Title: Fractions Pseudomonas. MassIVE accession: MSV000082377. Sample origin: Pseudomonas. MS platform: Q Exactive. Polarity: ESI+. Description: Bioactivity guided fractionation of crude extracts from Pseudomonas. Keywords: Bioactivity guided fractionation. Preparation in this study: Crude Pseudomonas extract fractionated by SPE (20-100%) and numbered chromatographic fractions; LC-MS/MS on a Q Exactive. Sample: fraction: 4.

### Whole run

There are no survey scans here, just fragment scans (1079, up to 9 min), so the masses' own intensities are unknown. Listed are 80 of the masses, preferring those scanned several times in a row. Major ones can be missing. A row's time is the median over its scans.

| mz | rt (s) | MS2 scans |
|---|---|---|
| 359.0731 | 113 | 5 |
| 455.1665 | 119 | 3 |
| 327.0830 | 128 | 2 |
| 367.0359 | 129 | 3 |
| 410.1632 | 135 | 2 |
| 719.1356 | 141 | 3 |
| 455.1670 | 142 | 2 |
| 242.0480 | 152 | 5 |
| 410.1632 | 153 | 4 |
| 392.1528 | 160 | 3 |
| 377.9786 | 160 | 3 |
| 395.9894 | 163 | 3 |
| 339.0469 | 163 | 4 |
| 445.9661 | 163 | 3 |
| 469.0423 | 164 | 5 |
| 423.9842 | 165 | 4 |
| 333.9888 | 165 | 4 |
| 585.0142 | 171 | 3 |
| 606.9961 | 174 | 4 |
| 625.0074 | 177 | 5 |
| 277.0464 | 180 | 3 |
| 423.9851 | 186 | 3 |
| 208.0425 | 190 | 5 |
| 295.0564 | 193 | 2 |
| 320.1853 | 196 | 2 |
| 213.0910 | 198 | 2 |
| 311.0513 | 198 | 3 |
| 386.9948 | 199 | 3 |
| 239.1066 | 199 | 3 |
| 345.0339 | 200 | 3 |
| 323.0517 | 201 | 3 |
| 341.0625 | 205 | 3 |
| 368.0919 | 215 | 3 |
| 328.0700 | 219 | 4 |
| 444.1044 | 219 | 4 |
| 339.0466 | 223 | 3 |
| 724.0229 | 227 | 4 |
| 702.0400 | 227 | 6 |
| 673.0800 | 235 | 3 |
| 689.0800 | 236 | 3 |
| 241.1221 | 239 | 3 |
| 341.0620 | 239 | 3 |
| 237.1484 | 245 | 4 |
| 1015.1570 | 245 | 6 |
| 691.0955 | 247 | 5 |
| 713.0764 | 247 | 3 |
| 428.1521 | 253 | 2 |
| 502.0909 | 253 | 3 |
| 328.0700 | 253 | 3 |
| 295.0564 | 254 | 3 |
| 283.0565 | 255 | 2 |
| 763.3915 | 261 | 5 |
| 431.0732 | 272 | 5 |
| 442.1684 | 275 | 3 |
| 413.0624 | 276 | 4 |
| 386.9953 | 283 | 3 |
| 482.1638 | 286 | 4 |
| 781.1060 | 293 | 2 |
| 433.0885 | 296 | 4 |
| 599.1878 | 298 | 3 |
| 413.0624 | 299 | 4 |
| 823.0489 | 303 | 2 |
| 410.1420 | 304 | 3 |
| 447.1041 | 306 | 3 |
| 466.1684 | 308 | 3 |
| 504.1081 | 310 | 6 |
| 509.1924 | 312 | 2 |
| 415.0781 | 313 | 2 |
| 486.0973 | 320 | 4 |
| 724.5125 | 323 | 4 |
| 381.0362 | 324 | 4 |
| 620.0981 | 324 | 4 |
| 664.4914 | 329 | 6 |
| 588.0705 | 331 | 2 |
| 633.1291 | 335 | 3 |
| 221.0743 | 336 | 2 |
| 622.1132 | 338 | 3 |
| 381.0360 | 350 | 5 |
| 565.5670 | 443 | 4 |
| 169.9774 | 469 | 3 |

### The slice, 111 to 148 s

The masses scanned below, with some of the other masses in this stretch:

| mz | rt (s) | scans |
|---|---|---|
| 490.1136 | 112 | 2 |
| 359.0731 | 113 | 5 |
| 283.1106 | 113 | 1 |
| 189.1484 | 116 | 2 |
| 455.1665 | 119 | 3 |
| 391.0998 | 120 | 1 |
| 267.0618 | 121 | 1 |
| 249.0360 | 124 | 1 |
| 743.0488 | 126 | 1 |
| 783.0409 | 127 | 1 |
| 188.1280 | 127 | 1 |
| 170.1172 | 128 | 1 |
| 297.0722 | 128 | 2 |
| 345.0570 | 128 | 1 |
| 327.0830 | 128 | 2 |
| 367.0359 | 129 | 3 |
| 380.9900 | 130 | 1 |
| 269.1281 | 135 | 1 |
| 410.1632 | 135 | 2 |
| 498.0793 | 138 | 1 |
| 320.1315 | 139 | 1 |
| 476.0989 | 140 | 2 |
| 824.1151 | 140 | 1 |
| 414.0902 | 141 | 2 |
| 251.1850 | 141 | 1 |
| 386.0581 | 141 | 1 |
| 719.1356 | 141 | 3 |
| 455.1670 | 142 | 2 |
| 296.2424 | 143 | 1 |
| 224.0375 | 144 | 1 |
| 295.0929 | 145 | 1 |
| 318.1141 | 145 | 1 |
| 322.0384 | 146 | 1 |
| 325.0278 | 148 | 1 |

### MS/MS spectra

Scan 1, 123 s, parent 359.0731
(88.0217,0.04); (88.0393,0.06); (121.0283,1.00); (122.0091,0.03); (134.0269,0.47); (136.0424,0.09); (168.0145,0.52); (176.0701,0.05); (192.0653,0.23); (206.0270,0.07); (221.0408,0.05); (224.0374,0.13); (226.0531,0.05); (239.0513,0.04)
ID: Ion C14H19N2O5S2+, likely [M+H]+ of C14H18N2O5S2; structure open.
Peak assignments: 226.0531 C10H12NO3S+ (C4H7NO2S lost); 224.0374 C10H10NO3S+ (C4H9NO2S lost); 221.0408 C7H13N2O2S2+ (C7H6O3 lost); 206.0270 C10H8NO2S+ (C4H11NO3S lost); 192.0653 C10H10NO3+ (C4H9NO2S2 lost); 176.0701 C10H10NO2+ (C4H9NO3S2 lost); 168.0145 C4H10NO2S2+ (C10H9NO3 lost); 136.0424 C4H10NO2S+; 134.0269 C4H8NO2S+; 121.0283 C7H5O2+; 88.0393 C3H6NO2+

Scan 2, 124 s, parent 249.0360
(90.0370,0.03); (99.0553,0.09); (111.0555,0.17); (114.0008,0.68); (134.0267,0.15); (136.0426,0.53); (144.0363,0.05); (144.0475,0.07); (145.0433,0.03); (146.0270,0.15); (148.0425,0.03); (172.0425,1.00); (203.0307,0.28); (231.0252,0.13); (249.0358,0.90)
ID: Ion C8H13N2O3S2+, likely [M+H]+ of C8H12N2O3S2; structure open.
Peak assignments: 249.0358 precursor; 231.0252 C8H11N2O2S2+ (H2O lost); 203.0307 C7H11N2OS2+ (CH2O2 lost); 172.0425 C7H10NO2S+ (CH3NOS lost); 146.0270 C5H8NO2S+ (C3H5NOS lost); 144.0475 C6H10NOS+ (C2H3NO2S lost); 136.0426 C4H10NO2S+ (C4H3NOS lost); 134.0267 C4H8NO2S+ (C4H5NOS lost); 114.0008 C4H4NOS+ (C4H9NO2S lost); 111.0555 C5H7N2O+ (C3H6O2S2 lost); 99.0553 C4H7N2O+ (C4H6O2S2 lost)

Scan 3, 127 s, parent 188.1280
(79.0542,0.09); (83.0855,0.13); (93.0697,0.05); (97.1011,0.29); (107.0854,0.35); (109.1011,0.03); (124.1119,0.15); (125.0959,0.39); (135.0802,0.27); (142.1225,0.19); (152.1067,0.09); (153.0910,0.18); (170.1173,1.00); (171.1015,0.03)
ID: Tentatively 9-amino-9-oxononanoic acid, NC(=O)CCCCCCCC(=O)O (C9H17NO3, [M+H]+).
Structure candidates for C9H17NO3 [M+H]+, most likely first: 9-amino-9-oxononanoic acid, NC(=O)CCCCCCCC(=O)O, p=53%; 8-amino-7-oxononanoic acid, CC(N)C(=O)CCCCCC(=O)O, p=7%; 8-amino-2-methyl-8-oxooctanoic acid, CC(CCCCCC(N)=O)C(=O)O, p=5%; not listed, p=35%
Peak assignments: 170.1173 C9H16NO2+ (H2O lost); 153.0910 C9H13O2+ (H2O + NH3 lost); 152.1067 C9H14NO+ (2 H2O lost); 142.1225 C8H16NO+ (CH2O2 lost); 135.0802 C9H11O+ (2 H2O + NH3 lost); 125.0959 C8H13O+ (CH5NO2 lost); 124.1119 C8H14N+ (CH2O2 + H2O lost); 107.0854 C8H11+; 97.1011 C7H13+ (C2H5NO3 lost); 93.0697 C7H9+; 83.0855 C6H11+ (C3H7NO3 lost); 79.0542 C6H7+

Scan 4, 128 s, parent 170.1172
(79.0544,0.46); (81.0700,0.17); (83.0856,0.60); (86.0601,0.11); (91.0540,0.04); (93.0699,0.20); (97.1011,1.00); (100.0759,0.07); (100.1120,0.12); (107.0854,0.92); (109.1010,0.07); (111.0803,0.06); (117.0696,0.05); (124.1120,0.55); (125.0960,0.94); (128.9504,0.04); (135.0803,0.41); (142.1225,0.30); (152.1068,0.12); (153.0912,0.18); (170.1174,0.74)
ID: Comes out with scan 3, and the two masses fit one molecule, C9H17NO3, as [M+H]+ there and [M+H-H2O]+ here. The ion is then C9H16NO2+.
Peak assignments: 170.1174 precursor; 153.0912 C9H13O2+ (NH3 lost); 152.1068 C9H14NO+ (H2O lost); 142.1225 C8H16NO+ (CO lost); 135.0803 C9H11O+ (H2O + NH3 lost); 125.0960 C8H13O+ (CH3NO lost); 124.1120 C8H14N+ (CH2O2 lost); 117.0696 C9H9+ (2 H2O + NH3 lost); 111.0803 C7H11O+ (C2H5NO lost); 109.1010 C8H13+ (CH3NO2 lost); 107.0854 C8H11+ (CH5NO2 lost); 100.1120 C6H14N+ (C3H2O2 lost); 100.0759 C5H10NO+ (C4H6O lost); 97.1011 C7H13+ (C2H3NO2 lost); 93.0699 C7H9+ (C2H7NO2 lost); 86.0601 C4H8NO+ (C5H8O lost); 83.0856 C6H11+ (C3H5NO2 lost); 81.0700 C6H9+ (C3H7NO2 lost); 79.0544 C6H7+ (C3H9NO2 lost)

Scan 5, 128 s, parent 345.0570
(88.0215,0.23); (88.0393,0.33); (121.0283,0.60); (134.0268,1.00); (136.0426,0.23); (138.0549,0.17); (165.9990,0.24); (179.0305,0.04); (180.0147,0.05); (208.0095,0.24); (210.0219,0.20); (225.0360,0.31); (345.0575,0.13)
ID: Ranked ion formulas (unconfirmed): C13H17N2O5S2+ 0.69. If right, neutral C13H16N2O5S2, [M+H]+. Under C13H17N2O5S2+: assigned product ions: 225.0360 C6H13N2O3S2+, 210.0219 C9H8NO3S+, 208.0095 C6H10NO3S2+, 180.0147 C5H10NO2S2+, 179.0305 C5H11N2OS2+, 165.9990 C4H8NO2S2+, 138.0549 C7H8NO2+, 136.0426 C4H10NO2S+, 134.0268 C4H8NO2S+, 121.0283 C7H5O2+, 88.0393 C3H6NO2+, 88.0215 C3H6NS+. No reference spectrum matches.

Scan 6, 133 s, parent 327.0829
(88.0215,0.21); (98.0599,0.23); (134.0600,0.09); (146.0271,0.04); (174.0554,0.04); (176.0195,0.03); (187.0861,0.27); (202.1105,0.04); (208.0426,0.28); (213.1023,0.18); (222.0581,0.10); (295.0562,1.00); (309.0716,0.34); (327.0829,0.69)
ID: Ion C14H19N2O3S2+, likely [M+H]+ of C14H18N2O3S2; structure open.
Peak assignments: 327.0829 precursor; 309.0716 C14H17N2O2S2+ (H2O lost); 295.0562 C13H15N2O2S2+ (CH4O lost); 222.0581 C11H12NO2S+ (C3H7NOS lost); 213.1023 C13H13N2O+; 208.0426 C10H10NO2S+ (C4H9NOS lost); 187.0861 C11H11N2O+ (C3H8O2S2 lost); 174.0554 C10H8NO2+ (C4H11NOS2 lost); 146.0271 C5H8NO2S+ (C9H11NOS lost); 134.0600 C8H8NO+ (C6H11NO2S2 lost); 98.0599 C5H8NO+; 88.0215 C3H6NS+

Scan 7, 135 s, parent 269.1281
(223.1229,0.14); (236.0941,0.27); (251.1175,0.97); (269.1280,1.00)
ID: Ion C16H17N2O2+, likely [M+H]+ of C16H16N2O2; structure open.
Structure candidates for C16H16N2O2 [M+H]+, most likely first: Rugulovasine B, CNC1Cc2c[nH]c3cccc(c23)C12C=C(C)C(=O)O2, p=28%; CC1=CC2(O)c3cccc4[nH]cc(c34)CC2N(C)C1=O, p=19%; CN1CC(C(=O)O)=CC2c3cccc4[nH]cc(c34)CC21, p=3%; not listed, p=50%
Peak assignments: 269.1280 precursor; 251.1175 C16H15N2O+ (H2O lost); 236.0941 C15H12N2O+•; 223.1229 C15H15N2+ (CH2O2 lost)

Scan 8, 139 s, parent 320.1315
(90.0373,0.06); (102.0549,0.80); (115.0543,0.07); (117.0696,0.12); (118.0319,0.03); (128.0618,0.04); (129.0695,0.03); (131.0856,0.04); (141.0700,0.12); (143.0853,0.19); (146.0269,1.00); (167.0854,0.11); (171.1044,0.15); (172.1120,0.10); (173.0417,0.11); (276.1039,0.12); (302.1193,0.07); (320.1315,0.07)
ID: Tentative composition C17H22NO3S+.
Peak assignments: 320.1315 precursor; 302.1193 C17H20NO2S+ (H2O lost); 276.1039 C15H18NO2S+ (C2H4O lost); 173.0417 C11H9S+ (C6H13NO3 lost); 172.1120 C12H14N+ (C5H8O3S lost); 171.1044 C12H13N+•; 167.0854 C13H11+ (C4H11NO3S lost); 146.0269 C5H8NO2S+ (C12H14O lost); 143.0853 C11H11+ (C6H11NO3S lost); 141.0700 C11H9+ (C6H13NO3S lost); 131.0856 C10H11+ (C7H11NO3S lost); 117.0696 C9H9+; 115.0543 C9H7+; 102.0549 C4H8NO2+; 90.0373 C3H8NS+

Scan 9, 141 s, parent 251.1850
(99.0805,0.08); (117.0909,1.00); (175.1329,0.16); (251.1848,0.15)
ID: Ion formula C12H27O5+; adduct and structure open.
Peak assignments: 251.1848 precursor; 175.1329 C9H19O3+ (C3H8O2 lost); 117.0909 C6H13O2+ (C6H14O3 lost); 99.0805 C6H11O+

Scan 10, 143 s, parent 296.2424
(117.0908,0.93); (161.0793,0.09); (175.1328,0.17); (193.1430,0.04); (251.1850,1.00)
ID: Tentatively CCOCC(C)OCC(C)OCC(C)OCC(C)O (C14H30O5, [M+NH4]+). Class: Organooxygen compounds.
Structure candidates for C14H30O5 [M+NH4]+, most likely first: CCOCC(C)OCC(C)OCC(C)OCC(C)O, p=62%; 2-[2-[2-(2-ethoxypropoxy)propoxy]propoxy]propan-1-ol, CCOC(C)COC(C)COC(C)COC(C)CO, p=6%; not listed, p=32%
Peak assignments: 251.1850 C12H27O5+ (C2H7N lost); 117.0908 C6H13O2+

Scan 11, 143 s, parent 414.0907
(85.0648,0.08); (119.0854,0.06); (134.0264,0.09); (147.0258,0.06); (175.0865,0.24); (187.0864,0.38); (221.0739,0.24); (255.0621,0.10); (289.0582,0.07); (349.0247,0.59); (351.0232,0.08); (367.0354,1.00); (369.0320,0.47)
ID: Neutral losses: C2H7N to 369.0320. By mass alone: 119.0854 C9H11+, 85.0648 C5H9O+. Formula: undetermined. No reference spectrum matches.

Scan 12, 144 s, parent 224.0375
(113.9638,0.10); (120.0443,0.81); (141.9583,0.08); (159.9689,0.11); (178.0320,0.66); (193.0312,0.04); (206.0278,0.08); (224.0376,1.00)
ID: C10H9NO3S, [M+H]+: Dihydroaeruginoic acid or an isomer (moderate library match). O=C(O)C1CSC(c2ccccc2O)=N1.
Peak assignments: 224.0376 precursor; 178.0320 C9H8NOS+ (CH2O2 lost); 120.0443 C7H6NO+ (C3H4O2S lost)

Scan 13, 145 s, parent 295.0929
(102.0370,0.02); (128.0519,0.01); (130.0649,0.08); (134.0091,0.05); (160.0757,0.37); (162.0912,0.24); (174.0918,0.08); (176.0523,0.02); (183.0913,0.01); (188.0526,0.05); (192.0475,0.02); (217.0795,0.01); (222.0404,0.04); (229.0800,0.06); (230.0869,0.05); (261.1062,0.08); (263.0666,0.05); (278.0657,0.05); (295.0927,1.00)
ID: Ion C14H19N2OS2+, likely [M+H]+ of C14H18N2OS2; structure open.
Peak assignments: 295.0927 precursor; 278.0657 C14H16NOS2+ (NH3 lost); 263.0666 C13H15N2S2+ (CH4O lost); 261.1062 C14H17N2OS+ (H2S lost); 230.0869 C13H14N2S+•; 229.0800 C13H13N2S+; 222.0404 C11H12NS2+ (C3H7NO lost); 192.0475 C10H10NOS+ (C4H9NS lost); 188.0526 C11H10NS+ (C3H9NOS lost); 176.0523 C10H10NS+ (C4H9NOS lost); 174.0918 C11H12NO+ (C3H7NS2 lost); 162.0912 C10H12NO+ (C4H7NS2 lost); 160.0757 C10H10NO+ (C4H9NS2 lost); 134.0091 C4H8NS2+ (C10H11NO lost); 130.0649 C9H8N+ (C5H11NOS2 lost); 102.0370 C4H8NS+ (C10H11NOS lost)

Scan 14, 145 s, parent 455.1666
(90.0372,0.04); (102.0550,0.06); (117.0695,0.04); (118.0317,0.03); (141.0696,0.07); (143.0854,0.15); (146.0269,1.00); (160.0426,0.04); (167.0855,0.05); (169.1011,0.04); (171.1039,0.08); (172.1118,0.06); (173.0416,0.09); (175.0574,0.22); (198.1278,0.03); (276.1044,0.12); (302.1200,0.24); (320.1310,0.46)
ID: By mass alone: 172.1118 C12H14N+, 143.0854 C11H11+, 141.0696 C11H9+, 102.0550 C4H8NO2+. Ranked ion formulas (unconfirmed): C21H31N2O5S2+ 0.34. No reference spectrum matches.

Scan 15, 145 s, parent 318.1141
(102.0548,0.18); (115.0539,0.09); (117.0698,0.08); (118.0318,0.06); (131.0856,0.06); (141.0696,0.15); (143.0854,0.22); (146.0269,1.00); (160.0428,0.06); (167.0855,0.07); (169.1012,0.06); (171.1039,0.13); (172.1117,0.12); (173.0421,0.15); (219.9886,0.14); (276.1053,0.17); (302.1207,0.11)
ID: By mass alone: 172.1117 C12H14N+, 169.1012 C13H13+, 143.0854 C11H11+, 141.0696 C11H9+, 131.0856 C10H11+, 117.0698 C9H9+, 115.0539 C9H7+, 102.0548 C4H8NO2+. Ranked ion formulas (unconfirmed): C17H20NO3S+ 0.28. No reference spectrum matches.

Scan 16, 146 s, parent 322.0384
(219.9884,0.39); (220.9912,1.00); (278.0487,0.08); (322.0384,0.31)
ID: Tentative composition C12H14ClN3NaO2S+.
Structure candidates for C12H14ClN3O2S [M+Na]+, most likely first: COCCNC(=O)Nc1nc2c(C)ccc(Cl)c2s1, p=28%; not listed, p=72%
Peak assignments: 322.0384 precursor; 278.0487 C11H14ClN3NaS+ (CO2 lost); 220.9912 C8H7ClN2NaS+ (C4H7NO2 lost); 219.9884 C7H4ClN3NaO2+ (C5H10S lost)

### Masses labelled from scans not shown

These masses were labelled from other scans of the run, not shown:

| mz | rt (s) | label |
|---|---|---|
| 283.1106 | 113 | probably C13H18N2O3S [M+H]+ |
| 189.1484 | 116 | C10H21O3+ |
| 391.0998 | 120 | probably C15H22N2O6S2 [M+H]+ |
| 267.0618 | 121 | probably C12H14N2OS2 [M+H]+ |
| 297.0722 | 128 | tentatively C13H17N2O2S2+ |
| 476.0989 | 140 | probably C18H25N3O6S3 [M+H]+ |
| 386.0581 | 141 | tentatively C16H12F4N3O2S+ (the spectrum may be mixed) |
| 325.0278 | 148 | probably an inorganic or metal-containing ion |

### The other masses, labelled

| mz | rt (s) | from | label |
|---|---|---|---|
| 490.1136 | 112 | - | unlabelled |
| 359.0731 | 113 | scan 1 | probably C14H18N2O5S2 [M+H]+ |
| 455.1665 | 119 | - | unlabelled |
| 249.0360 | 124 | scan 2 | probably C8H12N2O3S2 [M+H]+ |
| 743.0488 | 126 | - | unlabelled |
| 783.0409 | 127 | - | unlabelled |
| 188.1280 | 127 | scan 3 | tentatively 9-amino-9-oxononanoic acid, C9H17NO3 [M+H]+ |
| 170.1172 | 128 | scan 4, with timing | probably [M+H-H2O]+ of the molecule that gives 188.1280 (tentatively 9-amino-9-oxononanoic acid) |
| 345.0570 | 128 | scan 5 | unlabelled |
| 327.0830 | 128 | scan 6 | probably C14H18N2O3S2 [M+H]+ |
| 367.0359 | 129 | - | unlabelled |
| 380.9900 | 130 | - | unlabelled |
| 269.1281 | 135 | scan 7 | probably C16H16N2O2 [M+H]+ |
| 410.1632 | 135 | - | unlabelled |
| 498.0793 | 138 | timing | probably [M+Na]+ of the molecule that gives 476.0989 (C18H25N3O6S3) |
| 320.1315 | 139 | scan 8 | tentatively C17H22NO3S+ |
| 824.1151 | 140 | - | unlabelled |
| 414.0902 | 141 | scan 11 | unlabelled |
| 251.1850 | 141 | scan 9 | C12H27O5+ |
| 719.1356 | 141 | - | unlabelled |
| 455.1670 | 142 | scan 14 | unlabelled |
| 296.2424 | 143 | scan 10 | tentatively CCOCC(C)OCC(C)OCC(C)OCC(C)O, C14H30O5 [M+NH4]+, usually a lab contaminant |
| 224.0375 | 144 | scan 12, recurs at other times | tentatively Dihydroaeruginoic acid or an isomer, C10H9NO3S [M+H]+ (perhaps background, or a peak's tail) |
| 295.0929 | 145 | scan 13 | probably C14H18N2OS2 [M+H]+ |
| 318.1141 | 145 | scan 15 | unlabelled |
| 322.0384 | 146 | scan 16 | tentatively C12H14ClN3NaO2S+ |

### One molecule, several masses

- At 127 s, 2 masses probably come from one molecule, tentatively 9-amino-9-oxononanoic acid (C9H17NO3): 188.1280 [M+H]+ and 170.1172 [M+H-H2O]+.
- At 140 s, 2 masses probably come from one molecule, C18H25N3O6S3: 476.0989 [M+H]+ and 498.0793 [M+Na]+.